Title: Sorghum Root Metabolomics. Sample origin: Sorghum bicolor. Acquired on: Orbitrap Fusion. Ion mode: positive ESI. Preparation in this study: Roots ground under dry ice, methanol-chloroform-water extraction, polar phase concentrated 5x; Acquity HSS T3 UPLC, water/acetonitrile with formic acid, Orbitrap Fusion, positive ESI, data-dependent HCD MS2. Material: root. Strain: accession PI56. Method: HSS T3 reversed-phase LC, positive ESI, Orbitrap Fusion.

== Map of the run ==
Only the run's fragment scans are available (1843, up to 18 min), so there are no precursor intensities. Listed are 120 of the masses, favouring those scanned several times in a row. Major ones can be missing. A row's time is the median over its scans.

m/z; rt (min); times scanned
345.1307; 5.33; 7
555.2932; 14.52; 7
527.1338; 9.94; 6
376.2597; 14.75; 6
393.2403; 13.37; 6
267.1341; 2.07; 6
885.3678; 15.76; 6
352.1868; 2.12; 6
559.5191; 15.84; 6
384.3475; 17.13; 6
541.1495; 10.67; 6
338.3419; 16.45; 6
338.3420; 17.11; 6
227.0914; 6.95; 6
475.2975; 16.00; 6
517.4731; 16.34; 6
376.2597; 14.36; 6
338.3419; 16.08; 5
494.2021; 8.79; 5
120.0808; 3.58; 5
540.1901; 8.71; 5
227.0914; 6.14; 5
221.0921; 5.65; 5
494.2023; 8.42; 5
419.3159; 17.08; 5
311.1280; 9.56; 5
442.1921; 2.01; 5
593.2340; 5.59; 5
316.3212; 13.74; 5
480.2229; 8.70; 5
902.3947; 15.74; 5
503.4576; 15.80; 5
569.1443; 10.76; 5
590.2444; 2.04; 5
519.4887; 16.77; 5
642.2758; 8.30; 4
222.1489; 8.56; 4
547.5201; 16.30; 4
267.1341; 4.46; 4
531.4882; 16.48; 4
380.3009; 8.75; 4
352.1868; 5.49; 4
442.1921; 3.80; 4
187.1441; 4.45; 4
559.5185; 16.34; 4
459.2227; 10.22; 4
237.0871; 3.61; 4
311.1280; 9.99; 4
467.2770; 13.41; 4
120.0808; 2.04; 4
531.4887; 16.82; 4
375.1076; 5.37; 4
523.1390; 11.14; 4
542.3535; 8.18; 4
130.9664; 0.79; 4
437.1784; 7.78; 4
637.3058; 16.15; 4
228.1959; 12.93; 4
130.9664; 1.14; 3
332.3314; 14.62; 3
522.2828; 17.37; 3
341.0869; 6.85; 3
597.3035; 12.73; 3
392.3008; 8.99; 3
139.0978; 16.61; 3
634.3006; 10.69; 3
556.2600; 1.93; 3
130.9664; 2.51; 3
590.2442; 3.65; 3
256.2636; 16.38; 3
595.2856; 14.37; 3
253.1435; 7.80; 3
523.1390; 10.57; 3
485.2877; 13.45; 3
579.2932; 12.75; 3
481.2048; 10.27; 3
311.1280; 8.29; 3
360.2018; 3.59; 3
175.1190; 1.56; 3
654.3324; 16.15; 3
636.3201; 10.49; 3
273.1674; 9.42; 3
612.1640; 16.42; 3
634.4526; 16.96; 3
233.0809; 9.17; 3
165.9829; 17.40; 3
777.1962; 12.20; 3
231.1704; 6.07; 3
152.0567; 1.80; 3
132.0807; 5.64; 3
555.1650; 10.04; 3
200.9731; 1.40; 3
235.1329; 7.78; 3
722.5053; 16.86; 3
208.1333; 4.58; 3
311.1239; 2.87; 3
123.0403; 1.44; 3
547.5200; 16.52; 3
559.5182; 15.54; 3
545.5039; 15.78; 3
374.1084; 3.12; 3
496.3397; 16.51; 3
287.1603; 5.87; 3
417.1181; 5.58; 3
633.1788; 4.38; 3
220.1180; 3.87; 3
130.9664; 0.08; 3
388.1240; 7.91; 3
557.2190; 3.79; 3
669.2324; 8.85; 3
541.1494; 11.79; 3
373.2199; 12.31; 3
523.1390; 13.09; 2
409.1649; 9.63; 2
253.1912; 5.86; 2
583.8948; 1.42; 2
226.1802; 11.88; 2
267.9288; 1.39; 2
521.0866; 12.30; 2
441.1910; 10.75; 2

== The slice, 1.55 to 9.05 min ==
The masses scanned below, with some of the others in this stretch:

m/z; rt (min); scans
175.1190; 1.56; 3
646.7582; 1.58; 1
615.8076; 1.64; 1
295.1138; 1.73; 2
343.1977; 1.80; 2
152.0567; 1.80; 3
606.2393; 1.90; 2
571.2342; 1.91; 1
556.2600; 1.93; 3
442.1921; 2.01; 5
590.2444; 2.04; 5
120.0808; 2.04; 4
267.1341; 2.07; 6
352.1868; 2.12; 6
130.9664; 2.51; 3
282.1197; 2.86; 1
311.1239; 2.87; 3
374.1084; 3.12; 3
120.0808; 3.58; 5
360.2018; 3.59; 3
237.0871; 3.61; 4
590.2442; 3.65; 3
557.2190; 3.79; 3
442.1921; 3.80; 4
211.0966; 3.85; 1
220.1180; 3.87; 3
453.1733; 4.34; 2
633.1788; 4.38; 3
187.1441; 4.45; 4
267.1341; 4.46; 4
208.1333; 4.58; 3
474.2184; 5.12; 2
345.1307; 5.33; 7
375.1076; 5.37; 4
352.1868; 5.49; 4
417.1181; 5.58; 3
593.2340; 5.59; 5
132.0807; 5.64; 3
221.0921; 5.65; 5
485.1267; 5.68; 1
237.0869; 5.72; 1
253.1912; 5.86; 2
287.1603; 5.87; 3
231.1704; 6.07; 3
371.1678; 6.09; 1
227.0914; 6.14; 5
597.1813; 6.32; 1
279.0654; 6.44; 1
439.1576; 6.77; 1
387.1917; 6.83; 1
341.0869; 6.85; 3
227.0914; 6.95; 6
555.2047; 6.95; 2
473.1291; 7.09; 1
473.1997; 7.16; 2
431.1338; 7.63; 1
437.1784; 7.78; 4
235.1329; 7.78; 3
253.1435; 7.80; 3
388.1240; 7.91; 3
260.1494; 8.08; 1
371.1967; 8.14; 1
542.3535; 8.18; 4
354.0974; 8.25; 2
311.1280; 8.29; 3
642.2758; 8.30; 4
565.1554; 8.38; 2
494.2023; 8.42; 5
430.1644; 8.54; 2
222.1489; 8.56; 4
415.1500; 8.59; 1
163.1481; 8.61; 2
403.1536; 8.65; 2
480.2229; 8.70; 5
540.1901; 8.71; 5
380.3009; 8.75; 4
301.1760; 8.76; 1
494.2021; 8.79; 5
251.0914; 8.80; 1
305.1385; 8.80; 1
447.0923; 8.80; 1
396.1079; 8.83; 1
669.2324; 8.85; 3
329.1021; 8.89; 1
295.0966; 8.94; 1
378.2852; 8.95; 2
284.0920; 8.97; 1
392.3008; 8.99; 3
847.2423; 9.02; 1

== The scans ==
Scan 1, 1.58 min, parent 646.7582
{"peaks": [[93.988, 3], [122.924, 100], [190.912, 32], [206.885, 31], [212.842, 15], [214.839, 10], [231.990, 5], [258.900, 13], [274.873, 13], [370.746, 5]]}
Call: Reads as inorganic or metal-containing ion.

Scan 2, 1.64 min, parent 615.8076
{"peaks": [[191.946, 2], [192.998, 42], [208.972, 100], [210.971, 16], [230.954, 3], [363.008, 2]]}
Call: Reads as inorganic or metal-containing ion.

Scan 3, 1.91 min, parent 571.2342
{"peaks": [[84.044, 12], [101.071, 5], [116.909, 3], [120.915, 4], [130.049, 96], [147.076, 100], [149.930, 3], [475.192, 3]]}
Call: By mass alone: 147.076 C5H11N2O3+, 130.049 C5H8NO3+, 101.071 C4H9N2O+, 84.044 C4H6NO+.

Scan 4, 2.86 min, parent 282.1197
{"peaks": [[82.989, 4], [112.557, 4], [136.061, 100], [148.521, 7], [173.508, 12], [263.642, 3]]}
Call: Ion C11H16N5O4+, likely [M+H]+ of C11H15N5O4; structure open. This scan alone may not settle the call.
Candidates for C11H15N5O4 [M+H]+, with the chance of each: 1-Methyladenosine, Cn1cnc2c(ncn2C2OC(CO)C(O)C2O)c1=N 0.37; N6-Methyladenosine, CNc1ncnc2c1ncn2C1OC(CO)C(O)C1O 0.05; other 0.58
Peak formulas, by exact mass: 136.061 = C5H6N5+ (loss of C6H10O4)

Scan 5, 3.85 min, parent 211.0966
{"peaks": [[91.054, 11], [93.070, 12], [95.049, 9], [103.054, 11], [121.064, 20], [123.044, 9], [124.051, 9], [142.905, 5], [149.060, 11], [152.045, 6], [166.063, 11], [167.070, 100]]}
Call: Ion C11H15O4+, likely [M+H]+ of C11H14O4; structure open.
Candidates for C11H14O4 [M+H]+, with the chance of each: 3-(4-hydroxy-3,5-dimethoxyphenyl)propanal, COc1cc(CCC=O)cc(OC)c1O 0.16; other 0.84
Peak formulas, by exact mass: 91.054 = C7H7+ (loss of C4H8O4); 93.070 = C7H9+ (loss of C4H6O4); 95.049 = C6H7O+ (loss of C5H8O3); 103.054 = C8H7+ (loss of C3H8O4); 121.064 = C8H9O+ (loss of C3H6O3); 123.044 = C7H7O2+ (loss of C4H8O2); 149.060 = C9H9O2+ (loss of C2H6O2); 166.063 = C9H10O3+•; 167.070 = C9H11O3+ (loss of C2H4O)

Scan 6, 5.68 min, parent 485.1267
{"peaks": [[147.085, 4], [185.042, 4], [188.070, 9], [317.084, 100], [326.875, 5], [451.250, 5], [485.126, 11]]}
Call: Best ion formula, uncertain: C19H26NaO13+.
Peak formulas, by exact mass: 185.042 = C6H10NaO5+; 317.084 = C11H18NaO9+ (loss of C8H8O4); 485.126 = C19H26NaO13+ (precursor)

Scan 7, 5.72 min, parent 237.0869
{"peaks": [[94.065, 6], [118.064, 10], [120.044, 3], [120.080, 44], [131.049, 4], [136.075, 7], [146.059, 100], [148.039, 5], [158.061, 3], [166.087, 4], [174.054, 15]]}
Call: Ion C11H13N2O4+, likely [M+H]+ of C11H12N2O4; structure open. This scan alone may not settle the call.
Candidates for C11H12N2O4 [M+H]+, with the chance of each: 3-(3-hydroxy-2-oxo-2,3-dihydro-1H-indol-3-yl)-alanine, NC(CC1(O)C(=O)Nc2ccccc21)C(=O)O 0.36; other 0.64
Peak formulas, by exact mass: 94.065 = C6H8N+ (loss of C5H5NO4); 118.064 = C8H8N+ (loss of C3H5NO4); 120.080 = C8H10N+ (loss of C3H3NO4); 136.075 = C8H10NO+ (loss of C3H3NO3); 146.059 = C9H8NO+ (loss of C2H5NO3); 148.039 = C8H6NO2+ (loss of C3H7NO2); 166.087 = C9H12NO2+ (loss of C2HNO2); 174.054 = C10H8NO2+ (loss of CH5NO2)

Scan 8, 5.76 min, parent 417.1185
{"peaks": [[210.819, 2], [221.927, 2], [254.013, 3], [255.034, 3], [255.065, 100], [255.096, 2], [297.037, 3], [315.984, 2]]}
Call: Ion C21H21O9+, likely [M+H]+ of C21H20O9; structure open.
Candidates, with the chance of each: Daidzin, O=c1c(-c2ccc(O)cc2)coc2cc(OC3OC(CO)C(O)C(O)C3O)ccc12 as [M+H]+ 0.28; OCC1OC(Oc2cc3ccccc3[o+]c2-c2ccc(O)c(O)c2)C(O)C(O)C1O as [M]+ 0.04; other 0.68
Peak formulas, by exact mass: 255.065 = C15H11O4+ (loss of C6H10O5)

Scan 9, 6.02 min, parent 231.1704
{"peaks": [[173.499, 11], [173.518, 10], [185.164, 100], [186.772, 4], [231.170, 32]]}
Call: Ion C11H23N2O3+, likely [M+H]+ of C11H22N2O3; structure open. Likely class: Carboxylic acids and derivatives. This scan alone may not settle the call.
Peak formulas, by exact mass: 185.164 = C10H21N2O+ (loss of CH2O2); 231.170 = C11H23N2O3+ (precursor)

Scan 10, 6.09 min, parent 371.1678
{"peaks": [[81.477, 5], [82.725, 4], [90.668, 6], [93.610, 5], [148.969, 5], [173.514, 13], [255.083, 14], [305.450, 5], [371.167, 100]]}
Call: Best ion formula, uncertain: C16H28NaO8+. This scan alone may not settle the call.

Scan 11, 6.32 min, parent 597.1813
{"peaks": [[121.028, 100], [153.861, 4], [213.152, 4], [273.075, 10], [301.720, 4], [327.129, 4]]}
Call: The ion is C27H33O15+.
Peak formulas, by exact mass: 121.028 = C7H5O2+; 273.075 = C15H13O5+

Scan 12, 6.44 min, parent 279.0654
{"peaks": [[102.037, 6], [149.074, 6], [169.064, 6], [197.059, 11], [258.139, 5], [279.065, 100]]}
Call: Best ion formula, uncertain: C17H11O4+.

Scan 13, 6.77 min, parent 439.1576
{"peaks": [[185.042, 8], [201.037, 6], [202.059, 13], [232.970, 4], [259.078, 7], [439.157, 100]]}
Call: Best ion formula, uncertain: C19H28NaO10+.
Peak formulas, by exact mass: 185.042 = C6H10NaO5+; 201.037 = C6H10NaO6+; 202.059 = C10H11NaO3+•; 259.078 = C9H16NaO7+ (loss of C10H12O3); 439.157 = C19H28NaO10+ (precursor)

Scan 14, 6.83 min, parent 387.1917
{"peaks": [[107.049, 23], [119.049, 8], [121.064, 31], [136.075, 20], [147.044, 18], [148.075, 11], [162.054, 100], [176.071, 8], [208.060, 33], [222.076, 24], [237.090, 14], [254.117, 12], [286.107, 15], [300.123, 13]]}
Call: Ion C21H27N2O5+, likely [M]+ of C21H27N2O5; structure open. Likely class: Carboxylic acids and derivatives.
Candidates for C21H27N2O5 [M]+, with the chance of each: C[N+](C)(C)C(Cc1ccc(O)cc1)C(=O)NC(Cc1ccc(O)cc1)C(=O)O (in silico) 0.22; other 0.78
Peak formulas, by exact mass: 107.049 = C7H7O+; 119.049 = C8H7O+; 121.064 = C8H9O+; 136.075 = C8H10NO+; 147.044 = C9H7O2+; 148.075 = C9H10NO+; 162.054 = C9H8NO2+; 176.071 = C10H10NO2+; 208.060 = C10H10NO4+ (loss of C11H17NO); 222.076 = C11H12NO4+ (loss of C10H15NO); 237.090 = C16H13O2+ (loss of C5H14N2O3); 254.117 = C16H16NO2+ (loss of C5H11NO3); 286.107 = C16H16NO4+ (loss of C5H11NO); 300.123 = C17H18NO4+ (loss of C4H9NO)

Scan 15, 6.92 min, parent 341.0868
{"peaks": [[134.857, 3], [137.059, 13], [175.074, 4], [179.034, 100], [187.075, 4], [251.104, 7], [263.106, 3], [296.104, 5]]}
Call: Ion C15H17O9+, likely [M+H]+ of C15H16O9; structure open.
Peak formulas, by exact mass: 137.059 = C8H9O2+; 179.034 = C9H7O4+ (loss of C6H10O5); 187.075 = C12H11O2+ (loss of C3H6O7)

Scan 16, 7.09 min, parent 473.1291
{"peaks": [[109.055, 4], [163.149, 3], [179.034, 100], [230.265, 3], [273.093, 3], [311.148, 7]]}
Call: Ion C20H25O13+, likely [M+H]+ of C20H24O13; structure open. Likely class: Coumarins and derivatives.
Candidates for C20H24O13 [M+H]+, with the chance of each: O=c1ccc2cc(OC3OC(COC4OCC(O)(CO)C4O)C(O)C(O)C3O)c(O)cc2o1 0.07; O=c1ccc2cc(O)c(OC3OC(COC4OCC(O)(CO)C4O)C(O)C(O)C3O)cc2o1 0.03; other 0.90
Peak formulas, by exact mass: 179.034 = C9H7O4+; 311.148 = C16H23O6+ (loss of C4H2O7)

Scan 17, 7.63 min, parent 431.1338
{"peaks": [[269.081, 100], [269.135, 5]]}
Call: The ion is C22H23O9+.
Peak formulas, by exact mass: 269.081 = C16H13O4+ (loss of C6H10O5)

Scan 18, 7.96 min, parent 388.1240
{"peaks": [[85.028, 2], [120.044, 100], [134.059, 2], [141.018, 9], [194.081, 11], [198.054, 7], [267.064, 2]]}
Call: The ion is C16H22NO10+.
Peak formulas, by exact mass: 120.044 = C7H6NO+; 141.018 = C6H5O4+; 194.081 = C10H12NO3+ (loss of C6H10O7); 198.054 = C12H8NO2+

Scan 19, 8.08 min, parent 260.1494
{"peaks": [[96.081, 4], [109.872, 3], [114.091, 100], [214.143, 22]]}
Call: Ion C12H22NO5+, likely [M+H]+ of C12H21NO5; structure open.
Candidates for C12H21NO5 [M+H]+, with the chance of each: 6-(5-carboxypentylamino)-6-oxohexanoic acid, O=C(O)CCCCCNC(=O)CCCCC(=O)O 0.46; 6-(6-aminohexanoyloxy)-6-oxohexanoic acid, NCCCCCC(=O)OC(=O)CCCCC(=O)O 0.07; other 0.47
Peak formulas, by exact mass: 96.081 = C6H10N+ (loss of C6H12O5); 114.091 = C6H12NO+ (loss of C6H10O4); 214.143 = C11H20NO3+ (loss of CH2O2)

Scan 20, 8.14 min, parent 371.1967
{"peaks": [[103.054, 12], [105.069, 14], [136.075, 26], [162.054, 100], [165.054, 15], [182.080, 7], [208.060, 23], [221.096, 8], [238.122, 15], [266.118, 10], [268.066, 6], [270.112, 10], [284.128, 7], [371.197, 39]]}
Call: The ion is C21H27N2O4+.
Peak formulas, by exact mass: 103.054 = C8H7+; 105.069 = C8H9+; 136.075 = C8H10NO+; 162.054 = C9H8NO2+; 165.054 = C9H9O3+; 182.080 = C9H12NO3+ (loss of C12H15NO); 208.060 = C10H10NO4+ (loss of C11H17N); 221.096 = C16H13O+ (loss of C5H14N2O3); 238.122 = C16H16NO+ (loss of C5H11NO3); 266.118 = C17H16NO2+ (loss of C4H11NO2); 270.112 = C16H16NO3+ (loss of C5H11NO); 284.128 = C17H18NO3+ (loss of C4H9NO); 371.197 = C21H27N2O4+ (precursor)

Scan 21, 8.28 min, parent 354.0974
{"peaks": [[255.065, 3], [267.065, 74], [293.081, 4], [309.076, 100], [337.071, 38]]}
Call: The ion is C19H16NO6+.

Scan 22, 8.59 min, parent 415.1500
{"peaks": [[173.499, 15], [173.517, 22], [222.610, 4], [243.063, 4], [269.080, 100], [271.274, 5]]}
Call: Best ion formula, uncertain: C21H23N2O7+.
Peak formulas, by exact mass: 269.080 = C16H13O4+ (loss of C5H10N2O3)

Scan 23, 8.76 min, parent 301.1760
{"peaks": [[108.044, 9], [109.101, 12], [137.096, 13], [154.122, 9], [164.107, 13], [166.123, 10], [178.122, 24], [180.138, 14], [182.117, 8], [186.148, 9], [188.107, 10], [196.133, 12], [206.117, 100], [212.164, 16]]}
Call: Ion C14H25N2O5+, likely [M+H]+ of C14H24N2O5; structure open. Likely class: Carboxylic acids and derivatives.
Peak formulas, by exact mass: 108.044 = C6H6NO+ (loss of C8H19NO4); 109.101 = C8H13+ (loss of C6H12N2O5); 137.096 = C9H13O+ (loss of C5H12N2O4); 154.122 = C9H16NO+ (loss of C5H9NO4); 164.107 = C10H14NO+ (loss of C4H11NO4); 166.123 = C10H16NO+ (loss of C4H9NO4); 178.122 = C11H16NO+ (loss of C3H9NO4); 180.138 = C11H18NO+ (loss of C3H7NO4); 182.117 = C10H16NO2+ (loss of C4H9NO3); 186.148 = C10H20NO2+ (loss of C4H5NO3); 188.107 = C12H14NO+; 196.133 = C11H18NO2+ (loss of C3H7NO3); 206.117 = C12H16NO2+; 212.164 = C12H22NO2+ (loss of C2H3NO3)

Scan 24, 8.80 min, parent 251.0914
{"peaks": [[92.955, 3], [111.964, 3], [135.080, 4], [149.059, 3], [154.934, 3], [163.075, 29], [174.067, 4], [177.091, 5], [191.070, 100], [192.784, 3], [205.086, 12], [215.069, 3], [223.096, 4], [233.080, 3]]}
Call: Ion C13H15O5+, likely [M+H]+ of C13H14O5; structure open.
Peak formulas, by exact mass: 163.075 = C10H11O2+ (loss of C3H4O3); 177.091 = C11H13O2+ (loss of C2H2O3); 191.070 = C11H11O3+ (loss of C2H4O2); 205.086 = C12H13O3+ (loss of CH2O2)

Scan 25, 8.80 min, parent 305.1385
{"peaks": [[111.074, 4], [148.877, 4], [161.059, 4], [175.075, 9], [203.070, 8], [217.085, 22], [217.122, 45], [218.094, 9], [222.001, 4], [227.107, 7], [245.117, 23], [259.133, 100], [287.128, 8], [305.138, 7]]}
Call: Ion C17H21O5+, likely [M+H]+ of C17H20O5; structure open.
Peak formulas, by exact mass: 161.059 = C10H9O2+ (loss of C7H12O3); 175.075 = C11H11O2+ (loss of C6H10O3); 203.070 = C12H11O3+ (loss of C5H10O2); 217.085 = C13H13O3+ (loss of C4H8O2); 217.122 = C14H17O2+ (loss of C3H4O3); 227.107 = C15H15O2+ (loss of C2H6O3); 245.117 = C15H17O3+ (loss of C2H4O2); 259.133 = C16H19O3+ (loss of CH2O2); 305.138 = C17H21O5+ (precursor)

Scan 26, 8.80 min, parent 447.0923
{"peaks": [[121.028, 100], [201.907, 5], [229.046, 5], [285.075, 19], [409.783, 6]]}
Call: Best ion formula, uncertain: C21H19O11+.
Peak formulas, by exact mass: 121.028 = C7H5O2+; 285.075 = C16H13O5+ (loss of C5H6O6)

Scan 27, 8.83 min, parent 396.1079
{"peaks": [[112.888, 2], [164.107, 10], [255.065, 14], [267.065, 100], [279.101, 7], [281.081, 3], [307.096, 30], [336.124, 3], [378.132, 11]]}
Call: Neutral losses: C5H7NO3 to 267.065. By mass alone: 164.107 C10H14NO+.

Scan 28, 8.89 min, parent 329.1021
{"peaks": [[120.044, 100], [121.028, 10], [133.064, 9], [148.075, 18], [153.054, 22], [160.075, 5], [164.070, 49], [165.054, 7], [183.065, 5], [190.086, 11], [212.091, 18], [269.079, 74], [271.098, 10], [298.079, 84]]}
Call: Best ion formula, uncertain: C18H17O6+. This scan alone may not settle the call. Much of the strong signal is not assigned to this ion.

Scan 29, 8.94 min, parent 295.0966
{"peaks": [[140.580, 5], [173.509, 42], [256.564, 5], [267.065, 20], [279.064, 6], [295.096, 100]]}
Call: The ion is C18H15O4+. This scan alone may not settle the call.

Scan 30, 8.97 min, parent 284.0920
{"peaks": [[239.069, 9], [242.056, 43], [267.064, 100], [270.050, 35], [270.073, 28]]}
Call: Best ion formula, uncertain: C16H14NO4+.
Peak formulas, by exact mass: 239.069 = C15H11O3+ (loss of CH3NO); 242.056 = C14H10O4+•; 267.064 = C16H11O4+ (loss of NH3)

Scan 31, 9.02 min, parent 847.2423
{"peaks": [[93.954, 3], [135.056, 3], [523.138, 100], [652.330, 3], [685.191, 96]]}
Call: Best ion formula, uncertain: C41H44NaO18+.
Peak formulas, by exact mass: 523.138 = C31H23O8+

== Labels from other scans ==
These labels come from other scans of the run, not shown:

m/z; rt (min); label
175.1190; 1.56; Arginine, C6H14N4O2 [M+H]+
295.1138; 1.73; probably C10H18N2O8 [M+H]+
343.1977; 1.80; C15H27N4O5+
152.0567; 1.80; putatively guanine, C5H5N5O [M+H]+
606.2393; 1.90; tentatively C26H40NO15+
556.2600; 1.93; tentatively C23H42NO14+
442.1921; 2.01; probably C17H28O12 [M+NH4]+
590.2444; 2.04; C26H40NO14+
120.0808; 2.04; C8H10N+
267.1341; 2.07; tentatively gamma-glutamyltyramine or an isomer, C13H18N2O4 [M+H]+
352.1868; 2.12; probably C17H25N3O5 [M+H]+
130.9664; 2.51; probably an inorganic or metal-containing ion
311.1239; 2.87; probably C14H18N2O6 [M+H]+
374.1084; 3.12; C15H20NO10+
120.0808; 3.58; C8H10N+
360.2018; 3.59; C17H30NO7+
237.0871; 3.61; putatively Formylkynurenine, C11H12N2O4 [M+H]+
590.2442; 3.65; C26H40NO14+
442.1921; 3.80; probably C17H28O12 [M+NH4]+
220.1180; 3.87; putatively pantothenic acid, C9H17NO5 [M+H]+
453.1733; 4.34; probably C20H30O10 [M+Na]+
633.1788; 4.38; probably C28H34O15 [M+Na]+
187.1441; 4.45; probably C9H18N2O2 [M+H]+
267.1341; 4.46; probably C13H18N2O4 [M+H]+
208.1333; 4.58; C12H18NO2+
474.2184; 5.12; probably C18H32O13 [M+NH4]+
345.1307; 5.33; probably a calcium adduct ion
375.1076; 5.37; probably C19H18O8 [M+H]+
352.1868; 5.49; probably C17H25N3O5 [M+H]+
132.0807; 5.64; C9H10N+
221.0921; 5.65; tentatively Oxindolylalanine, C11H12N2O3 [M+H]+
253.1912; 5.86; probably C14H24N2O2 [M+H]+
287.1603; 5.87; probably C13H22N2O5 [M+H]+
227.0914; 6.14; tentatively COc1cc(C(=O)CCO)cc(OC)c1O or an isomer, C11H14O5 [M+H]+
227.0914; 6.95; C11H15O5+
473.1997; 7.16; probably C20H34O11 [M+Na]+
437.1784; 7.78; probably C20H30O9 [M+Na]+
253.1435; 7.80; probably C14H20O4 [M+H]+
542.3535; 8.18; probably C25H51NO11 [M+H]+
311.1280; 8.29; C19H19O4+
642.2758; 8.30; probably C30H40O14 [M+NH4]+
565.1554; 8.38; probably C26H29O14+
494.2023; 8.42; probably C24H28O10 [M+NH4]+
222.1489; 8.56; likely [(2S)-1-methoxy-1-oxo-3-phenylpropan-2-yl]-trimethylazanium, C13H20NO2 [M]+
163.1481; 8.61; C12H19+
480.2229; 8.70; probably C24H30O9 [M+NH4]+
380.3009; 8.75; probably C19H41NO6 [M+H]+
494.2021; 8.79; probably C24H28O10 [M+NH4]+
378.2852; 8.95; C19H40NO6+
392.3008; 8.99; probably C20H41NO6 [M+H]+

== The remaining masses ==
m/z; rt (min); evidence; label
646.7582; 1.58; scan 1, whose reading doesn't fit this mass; unlabelled
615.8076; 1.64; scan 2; probably an inorganic or metal-containing ion
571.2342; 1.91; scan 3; unlabelled
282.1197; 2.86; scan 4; probably C11H15N5O4 [M+H]+
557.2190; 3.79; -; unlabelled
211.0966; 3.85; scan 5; probably C11H14O4 [M+H]+
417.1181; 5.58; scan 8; probably C21H20O9 [M+H]+
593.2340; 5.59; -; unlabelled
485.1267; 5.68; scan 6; tentatively C19H26NaO13+
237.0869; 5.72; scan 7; probably C11H12N2O4 [M+H]+
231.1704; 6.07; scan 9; probably C11H22N2O3 [M+H]+
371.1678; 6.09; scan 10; tentatively C16H28NaO8+
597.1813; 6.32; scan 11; C27H33O15+
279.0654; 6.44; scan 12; tentatively C17H11O4+
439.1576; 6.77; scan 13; tentatively C19H28NaO10+
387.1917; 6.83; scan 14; probably C21H27N2O5 [M]+
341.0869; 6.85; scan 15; probably C15H16O9 [M+H]+
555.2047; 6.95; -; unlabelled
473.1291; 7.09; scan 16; probably C20H24O13 [M+H]+
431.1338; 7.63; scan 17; C22H23O9+
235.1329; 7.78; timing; probably [M+H-H2O]+ of the molecule that gives 253.1435 (C14H20O4)
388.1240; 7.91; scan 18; C16H22NO10+
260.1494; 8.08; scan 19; probably C12H21NO5 [M+H]+
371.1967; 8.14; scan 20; C21H27N2O4+
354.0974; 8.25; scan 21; probably C19H16NO6+
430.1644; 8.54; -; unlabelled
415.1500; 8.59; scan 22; tentatively C21H23N2O7+
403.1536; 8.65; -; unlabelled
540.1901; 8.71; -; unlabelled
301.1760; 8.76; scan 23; probably C14H24N2O5 [M+H]+
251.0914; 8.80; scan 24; probably C13H14O5 [M+H]+
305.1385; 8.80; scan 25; probably C17H20O5 [M+H]+
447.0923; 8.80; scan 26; tentatively C21H19O11+
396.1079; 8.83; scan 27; unlabelled
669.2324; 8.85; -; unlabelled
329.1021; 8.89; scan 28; tentatively C18H17O6+ (the spectrum may be mixed)
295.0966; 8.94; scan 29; probably C18H15O4+
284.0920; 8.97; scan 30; tentatively C16H14NO4+
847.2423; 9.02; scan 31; tentatively C41H44NaO18+

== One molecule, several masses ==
- At 7.80 min, 2 masses probably come from one molecule, C14H20O4: 253.1435 [M+H]+ and 235.1329 [M+H-H2O]+.